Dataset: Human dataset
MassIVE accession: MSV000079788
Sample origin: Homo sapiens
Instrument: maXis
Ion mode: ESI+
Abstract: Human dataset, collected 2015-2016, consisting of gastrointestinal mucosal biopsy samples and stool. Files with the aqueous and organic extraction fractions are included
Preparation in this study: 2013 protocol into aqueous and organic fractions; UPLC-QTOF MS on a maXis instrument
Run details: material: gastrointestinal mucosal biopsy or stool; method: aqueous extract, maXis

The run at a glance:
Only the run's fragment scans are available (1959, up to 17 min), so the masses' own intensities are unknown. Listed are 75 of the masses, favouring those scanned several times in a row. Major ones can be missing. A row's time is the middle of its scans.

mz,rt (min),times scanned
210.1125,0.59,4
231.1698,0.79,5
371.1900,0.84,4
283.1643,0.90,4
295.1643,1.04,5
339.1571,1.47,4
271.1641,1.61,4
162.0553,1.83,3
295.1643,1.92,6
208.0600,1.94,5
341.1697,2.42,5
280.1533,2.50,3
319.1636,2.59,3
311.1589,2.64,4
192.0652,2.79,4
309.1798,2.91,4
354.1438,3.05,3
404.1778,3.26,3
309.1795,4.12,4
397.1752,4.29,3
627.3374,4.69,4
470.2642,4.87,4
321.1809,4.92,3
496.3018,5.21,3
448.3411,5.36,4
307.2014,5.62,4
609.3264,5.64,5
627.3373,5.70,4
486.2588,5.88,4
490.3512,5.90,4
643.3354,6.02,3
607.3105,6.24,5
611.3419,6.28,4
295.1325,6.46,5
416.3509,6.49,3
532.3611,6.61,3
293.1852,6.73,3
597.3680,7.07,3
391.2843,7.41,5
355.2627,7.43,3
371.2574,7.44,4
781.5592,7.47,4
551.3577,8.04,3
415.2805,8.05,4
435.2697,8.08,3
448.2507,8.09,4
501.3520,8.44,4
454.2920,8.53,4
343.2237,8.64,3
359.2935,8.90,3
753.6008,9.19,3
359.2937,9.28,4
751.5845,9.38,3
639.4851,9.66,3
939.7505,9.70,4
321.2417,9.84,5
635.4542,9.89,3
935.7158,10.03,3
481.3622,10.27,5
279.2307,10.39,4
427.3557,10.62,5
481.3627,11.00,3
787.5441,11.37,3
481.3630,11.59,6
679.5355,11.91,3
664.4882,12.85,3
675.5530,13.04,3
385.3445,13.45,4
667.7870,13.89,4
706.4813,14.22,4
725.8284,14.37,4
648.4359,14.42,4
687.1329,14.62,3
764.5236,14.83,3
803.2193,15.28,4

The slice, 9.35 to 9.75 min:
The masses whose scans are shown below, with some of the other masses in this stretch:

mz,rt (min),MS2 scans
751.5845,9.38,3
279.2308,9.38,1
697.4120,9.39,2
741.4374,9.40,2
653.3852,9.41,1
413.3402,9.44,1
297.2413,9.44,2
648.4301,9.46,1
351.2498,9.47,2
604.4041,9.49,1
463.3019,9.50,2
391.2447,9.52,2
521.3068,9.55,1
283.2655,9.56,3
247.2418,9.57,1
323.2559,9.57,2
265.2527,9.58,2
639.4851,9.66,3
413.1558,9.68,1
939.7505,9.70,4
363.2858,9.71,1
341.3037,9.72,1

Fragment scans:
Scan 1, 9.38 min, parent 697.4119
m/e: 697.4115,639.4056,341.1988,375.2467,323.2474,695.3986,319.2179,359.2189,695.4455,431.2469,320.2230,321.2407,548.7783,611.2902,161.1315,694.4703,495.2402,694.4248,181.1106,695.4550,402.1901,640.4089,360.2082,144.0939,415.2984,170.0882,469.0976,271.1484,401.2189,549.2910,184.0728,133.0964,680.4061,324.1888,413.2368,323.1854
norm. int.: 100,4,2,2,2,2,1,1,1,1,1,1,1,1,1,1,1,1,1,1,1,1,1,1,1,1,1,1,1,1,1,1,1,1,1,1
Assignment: Fragments with one fitting formula: 161.1315 C12H17+, 133.0964 C5H13N2O2+. No confident formula. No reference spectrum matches.

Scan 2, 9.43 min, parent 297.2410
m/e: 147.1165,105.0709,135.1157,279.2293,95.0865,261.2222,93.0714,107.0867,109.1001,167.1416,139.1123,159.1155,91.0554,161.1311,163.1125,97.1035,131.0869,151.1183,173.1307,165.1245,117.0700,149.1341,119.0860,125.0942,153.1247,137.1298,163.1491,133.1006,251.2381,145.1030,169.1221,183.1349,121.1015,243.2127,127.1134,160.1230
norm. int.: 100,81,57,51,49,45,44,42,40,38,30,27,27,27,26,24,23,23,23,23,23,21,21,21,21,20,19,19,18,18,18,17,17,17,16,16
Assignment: The ion is C18H33O3+. Another ion of the same compound would help confirm this.

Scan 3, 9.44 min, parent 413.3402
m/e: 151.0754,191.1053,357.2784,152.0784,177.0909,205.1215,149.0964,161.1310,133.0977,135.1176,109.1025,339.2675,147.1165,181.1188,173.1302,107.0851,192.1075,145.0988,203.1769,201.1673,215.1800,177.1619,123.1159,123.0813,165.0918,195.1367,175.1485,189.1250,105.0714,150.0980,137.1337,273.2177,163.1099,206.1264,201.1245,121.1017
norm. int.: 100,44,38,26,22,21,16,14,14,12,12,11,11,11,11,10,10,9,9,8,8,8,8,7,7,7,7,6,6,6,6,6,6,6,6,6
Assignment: Tentative composition C28H45O2+.
Possible structures for C28H44O2 [M+H]+ (probability): CC(C)=CCCC(C)CCCC(C)=CCCC1(C)CCc2cc(O)c(C)c(C)c2O1 (0.14); 25-hydroxyvitamin D2, C=C1CCC(O)CC1=CC=C1CCCC2(C)C1CCC2C(C)C=CC(C)C(C)(C)O (0.09); CC(=CCCC1(C)CCc2c(C)c(O)cc(C)c2O1)CCC=C(C)CCCC(C)C (0.05); something else (0.72)
Peak formulas, by exact mass: 357.2784 C24H37O2+ (C4H8 lost); 339.2675 C24H35O+ (C4H10O lost); 215.1800 C16H23+ (C12H22O2 lost); 205.1215 C13H17O2+; 195.1367 C12H19O2+; 177.0909 C11H13O2+; 175.1485 C13H19+; 165.0918 C10H13O2+; 151.0754 C9H11O2+; 149.0964 C10H13O+; 147.1165 C11H15+; 135.1176 C10H15+; 123.1159 C9H15+; 123.0813 C8H11O+; 121.1017 C9H13+; 107.0851 C8H11+

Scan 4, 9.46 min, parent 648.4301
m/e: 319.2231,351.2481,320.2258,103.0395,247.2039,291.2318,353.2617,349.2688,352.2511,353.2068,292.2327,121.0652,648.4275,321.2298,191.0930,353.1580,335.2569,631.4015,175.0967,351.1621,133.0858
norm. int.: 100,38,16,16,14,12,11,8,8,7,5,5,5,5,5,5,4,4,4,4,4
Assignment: Fragments with one fitting formula: 121.0652 C8H9O+, 103.0395 C4H7O3+. No confident formula. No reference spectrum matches.

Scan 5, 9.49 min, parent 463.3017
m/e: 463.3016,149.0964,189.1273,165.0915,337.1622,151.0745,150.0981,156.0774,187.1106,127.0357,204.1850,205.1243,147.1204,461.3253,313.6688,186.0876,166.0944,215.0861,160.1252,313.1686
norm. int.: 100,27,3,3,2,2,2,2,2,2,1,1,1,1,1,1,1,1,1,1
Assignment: Fragments with one fitting formula: 165.0915 C10H13O2+, 149.0964 C10H13O+. No confident formula. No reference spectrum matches.

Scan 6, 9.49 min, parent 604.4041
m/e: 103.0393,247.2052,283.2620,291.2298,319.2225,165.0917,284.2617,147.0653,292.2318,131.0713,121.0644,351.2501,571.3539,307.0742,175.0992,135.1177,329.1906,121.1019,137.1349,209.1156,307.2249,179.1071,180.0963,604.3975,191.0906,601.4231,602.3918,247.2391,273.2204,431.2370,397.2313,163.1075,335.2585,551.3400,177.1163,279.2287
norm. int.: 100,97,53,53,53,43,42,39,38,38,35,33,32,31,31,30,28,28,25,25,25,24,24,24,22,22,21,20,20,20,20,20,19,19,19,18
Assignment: The ion is C31H58NO10+. This scan alone may not settle the call.

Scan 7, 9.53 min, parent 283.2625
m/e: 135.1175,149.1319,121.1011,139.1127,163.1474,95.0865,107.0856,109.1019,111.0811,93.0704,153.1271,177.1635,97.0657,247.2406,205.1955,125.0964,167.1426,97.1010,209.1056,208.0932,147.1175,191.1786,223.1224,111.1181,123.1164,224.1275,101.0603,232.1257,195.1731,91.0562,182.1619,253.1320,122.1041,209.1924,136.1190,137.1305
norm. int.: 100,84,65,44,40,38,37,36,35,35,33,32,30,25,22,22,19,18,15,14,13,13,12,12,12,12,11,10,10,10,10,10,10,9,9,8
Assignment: Likely formula C18H34O2 ([M+H]+, ion C18H35O2+).
Peak formulas, by exact mass: 247.2406 C18H31+ (2 H2O lost); 205.1955 C15H25+; 195.1731 C13H23O+ (C5H12O lost); 167.1426 C11H19O+ (C7H16O lost); 153.1271 C10H17O+ (C8H18O lost); 149.1319 C11H17+; 147.1175 C11H15+; 135.1175 C10H15+; 125.0964 C8H13O+ (C10H22O lost); 123.1164 C9H15+ (C9H20O2 lost); 121.1011 C9H13+; 111.0811 C7H11O+ (C11H24O lost); 109.1019 C8H13+ (C10H22O2 lost); 107.0856 C8H11+; 101.0603 C5H9O2+ (C13H26 lost); 97.1010 C7H13+ (C11H22O2 lost); 93.0704 C7H9+

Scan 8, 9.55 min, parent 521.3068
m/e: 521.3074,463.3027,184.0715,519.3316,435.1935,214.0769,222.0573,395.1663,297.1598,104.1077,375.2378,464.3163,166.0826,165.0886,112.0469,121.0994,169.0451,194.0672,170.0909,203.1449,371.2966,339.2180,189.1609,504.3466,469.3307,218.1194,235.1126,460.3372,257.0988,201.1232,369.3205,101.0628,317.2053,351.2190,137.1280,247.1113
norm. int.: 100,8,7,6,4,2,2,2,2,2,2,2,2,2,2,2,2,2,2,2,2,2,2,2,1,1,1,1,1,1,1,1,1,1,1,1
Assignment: Fragments with one fitting formula: 104.1077 C5H14NO+. Possible markers: 104.1077 (choline). No confident formula. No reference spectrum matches.

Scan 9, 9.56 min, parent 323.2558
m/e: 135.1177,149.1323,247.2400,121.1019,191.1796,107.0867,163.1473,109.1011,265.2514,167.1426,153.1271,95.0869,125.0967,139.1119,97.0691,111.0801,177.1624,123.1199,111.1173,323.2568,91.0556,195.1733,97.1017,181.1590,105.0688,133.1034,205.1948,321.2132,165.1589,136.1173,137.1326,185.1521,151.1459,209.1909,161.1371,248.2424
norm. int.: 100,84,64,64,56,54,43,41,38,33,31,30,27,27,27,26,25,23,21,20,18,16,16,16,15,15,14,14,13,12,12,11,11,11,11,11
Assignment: Tentative composition C18H36NaO3+.
Possible structures for C18H36O3 [M+Na]+ (probability): 18-hydroxyoctadecanoic acid, O=C(O)CCCCCCCCCCCCCCCCCO (0.24); 10(S)-Hydroxyoctadecanoic acid, CCCCCCCCC(O)CCCCCCCCC(=O)O (0.11); 9-hydroxy-octadecanoate, CCCCCCCCCC(O)CCCCCCCC(=O)O (0.04); 11-Hydroxystearic acid, CCCCCCCC(O)CCCCCCCCCC(=O)O (0.04); something else (0.57)
Peak formulas, by exact mass: 323.2568 C18H36NaO3+ precursor; 209.1909 C14H25O+; 205.1948 C15H25+; 195.1733 C13H23O+; 181.1590 C12H21O+; 167.1426 C11H19O+; 163.1473 C12H19+; 153.1271 C10H17O+; 149.1323 C11H17+; 139.1119 C9H15O+; 137.1326 C10H17+; 125.0967 C8H13O+; 121.1019 C9H13+; 111.1173 C8H15+; 111.0801 C7H11O+; 109.1011 C8H13+; 105.0688 C8H9+; 97.1017 C7H13+

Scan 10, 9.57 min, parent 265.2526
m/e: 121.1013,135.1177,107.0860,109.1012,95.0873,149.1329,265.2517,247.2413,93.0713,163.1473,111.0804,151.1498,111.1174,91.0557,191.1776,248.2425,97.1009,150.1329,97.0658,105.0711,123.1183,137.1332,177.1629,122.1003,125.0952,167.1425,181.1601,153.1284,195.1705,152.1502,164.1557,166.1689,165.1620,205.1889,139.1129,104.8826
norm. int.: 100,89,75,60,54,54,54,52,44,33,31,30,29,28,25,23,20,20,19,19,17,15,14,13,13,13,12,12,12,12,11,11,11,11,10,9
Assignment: The ion is C18H33O+.
Peak formulas, by exact mass: 265.2517 C18H33O+ precursor; 247.2413 C18H31+ (H2O lost); 177.1629 C13H21+ (C5H12O lost); 167.1425 C11H19O+ (C7H14 lost); 163.1473 C12H19+ (C6H14O lost); 149.1329 C11H17+ (C7H16O lost); 137.1332 C10H17+ (C8H16O lost); 125.0952 C8H13O+ (C10H20 lost); 121.1013 C9H13+ (C9H20O lost); 111.1174 C8H15+ (C10H18O lost); 111.0804 C7H11O+ (C11H22 lost); 109.1012 C8H13+ (C10H20O lost); 107.0860 C8H11+ (C10H22O lost); 97.1009 C7H13+ (C11H20O lost)

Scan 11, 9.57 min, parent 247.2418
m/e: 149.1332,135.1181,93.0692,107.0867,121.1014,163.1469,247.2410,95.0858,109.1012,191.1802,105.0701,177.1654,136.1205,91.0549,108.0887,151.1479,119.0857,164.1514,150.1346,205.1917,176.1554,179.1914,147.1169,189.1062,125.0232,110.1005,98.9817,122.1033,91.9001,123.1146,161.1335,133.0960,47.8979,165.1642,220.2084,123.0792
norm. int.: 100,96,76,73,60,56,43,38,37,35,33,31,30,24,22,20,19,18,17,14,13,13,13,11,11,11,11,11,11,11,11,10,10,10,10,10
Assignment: The ion is C18H31+.

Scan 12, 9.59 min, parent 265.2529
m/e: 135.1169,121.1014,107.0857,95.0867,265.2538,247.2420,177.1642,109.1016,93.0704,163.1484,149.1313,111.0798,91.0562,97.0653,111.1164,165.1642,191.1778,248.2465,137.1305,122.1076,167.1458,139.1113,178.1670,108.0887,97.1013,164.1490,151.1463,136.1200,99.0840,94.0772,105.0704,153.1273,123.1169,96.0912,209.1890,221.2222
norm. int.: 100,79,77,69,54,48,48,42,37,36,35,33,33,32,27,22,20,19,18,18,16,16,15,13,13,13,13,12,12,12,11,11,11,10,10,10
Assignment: The ion is C18H33O+.
Peak formulas, by exact mass: 265.2538 C18H33O+ precursor; 247.2420 C18H31+ (H2O lost); 209.1890 C14H25O+ (C4H8 lost); 177.1642 C13H21+ (C5H12O lost); 165.1642 C12H21+ (C6H12O lost); 163.1484 C12H19+ (C6H14O lost); 153.1273 C10H17O+ (C8H16 lost); 139.1113 C9H15O+ (C9H18 lost); 135.1169 C10H15+ (C8H18O lost); 123.1169 C9H15+ (C9H18O lost); 121.1014 C9H13+ (C9H20O lost); 111.1164 C8H15+ (C10H18O lost); 111.0798 C7H11O+ (C11H22 lost); 109.1016 C8H13+ (C10H20O lost); 107.0857 C8H11+ (C10H22O lost); 105.0704 C8H9+; 97.1013 C7H13+ (C11H20O lost); 97.0653 C6H9O+ (C12H24 lost); 93.0704 C7H9+ (C11H24O lost)

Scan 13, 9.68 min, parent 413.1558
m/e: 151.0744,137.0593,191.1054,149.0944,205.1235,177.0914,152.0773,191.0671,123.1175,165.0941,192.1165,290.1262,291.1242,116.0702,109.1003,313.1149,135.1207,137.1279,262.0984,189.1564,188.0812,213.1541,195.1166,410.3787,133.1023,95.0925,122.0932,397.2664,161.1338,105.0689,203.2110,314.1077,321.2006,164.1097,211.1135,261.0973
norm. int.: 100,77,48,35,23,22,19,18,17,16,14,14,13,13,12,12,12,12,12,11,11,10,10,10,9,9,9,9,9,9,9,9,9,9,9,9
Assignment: Tentative composition C21H26NaO7+.
Peak formulas, by exact mass: 290.1262 C18H19NaO2+•; 262.0984 C18H14O2+•; 261.0973 C11H17O7+ (C10H9Na lost); 195.1166 C15H15+; 191.1054 C12H15O2+; 191.0671 C9H12NaO3+; 188.0812 C10H13NaO2+•; 177.0914 C11H13O2+; 151.0744 C9H11O2+; 149.0944 C8H14NaO+; 137.0593 C8H9O2+; 123.1175 C9H15+; 109.1003 C8H13+; 105.0689 C8H9+

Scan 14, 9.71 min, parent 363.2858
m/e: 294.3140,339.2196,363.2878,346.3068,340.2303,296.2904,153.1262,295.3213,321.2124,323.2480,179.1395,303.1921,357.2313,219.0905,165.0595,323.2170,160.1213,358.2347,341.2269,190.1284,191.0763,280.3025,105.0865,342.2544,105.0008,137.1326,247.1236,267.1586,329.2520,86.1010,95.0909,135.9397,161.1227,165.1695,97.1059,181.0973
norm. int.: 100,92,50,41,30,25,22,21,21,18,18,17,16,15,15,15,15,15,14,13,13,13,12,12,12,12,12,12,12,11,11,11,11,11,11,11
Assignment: Fragments with one fitting formula: 137.1326 C10H17+. No confident formula. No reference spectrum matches.

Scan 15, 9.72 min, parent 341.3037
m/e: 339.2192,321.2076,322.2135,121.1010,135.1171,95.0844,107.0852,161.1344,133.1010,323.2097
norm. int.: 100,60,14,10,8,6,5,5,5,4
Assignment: Fragments with one fitting formula: 135.1171 C10H15+, 121.1010 C9H13+, 107.0852 C8H11+. No confident formula. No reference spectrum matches.

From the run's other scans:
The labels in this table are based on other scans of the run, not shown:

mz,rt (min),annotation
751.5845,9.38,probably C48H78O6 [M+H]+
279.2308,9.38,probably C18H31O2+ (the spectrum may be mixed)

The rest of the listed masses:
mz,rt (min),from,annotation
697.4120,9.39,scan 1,unassigned
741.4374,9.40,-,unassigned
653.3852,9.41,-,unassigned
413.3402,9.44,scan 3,tentatively C28H45O2+
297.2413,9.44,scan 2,probably C18H33O3+
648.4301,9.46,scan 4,unassigned
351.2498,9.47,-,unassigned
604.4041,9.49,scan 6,probably C31H58NO10+
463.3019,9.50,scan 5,unassigned
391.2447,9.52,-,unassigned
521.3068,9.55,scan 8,unassigned
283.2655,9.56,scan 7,probably C18H34O2 [M+H]+
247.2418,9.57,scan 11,probably C18H31+
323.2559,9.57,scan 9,tentatively C18H36NaO3+
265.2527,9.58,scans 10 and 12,C18H33O+
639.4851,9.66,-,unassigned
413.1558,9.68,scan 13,tentatively C21H26NaO7+
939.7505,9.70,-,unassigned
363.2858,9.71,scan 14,unassigned
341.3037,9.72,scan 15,unassigned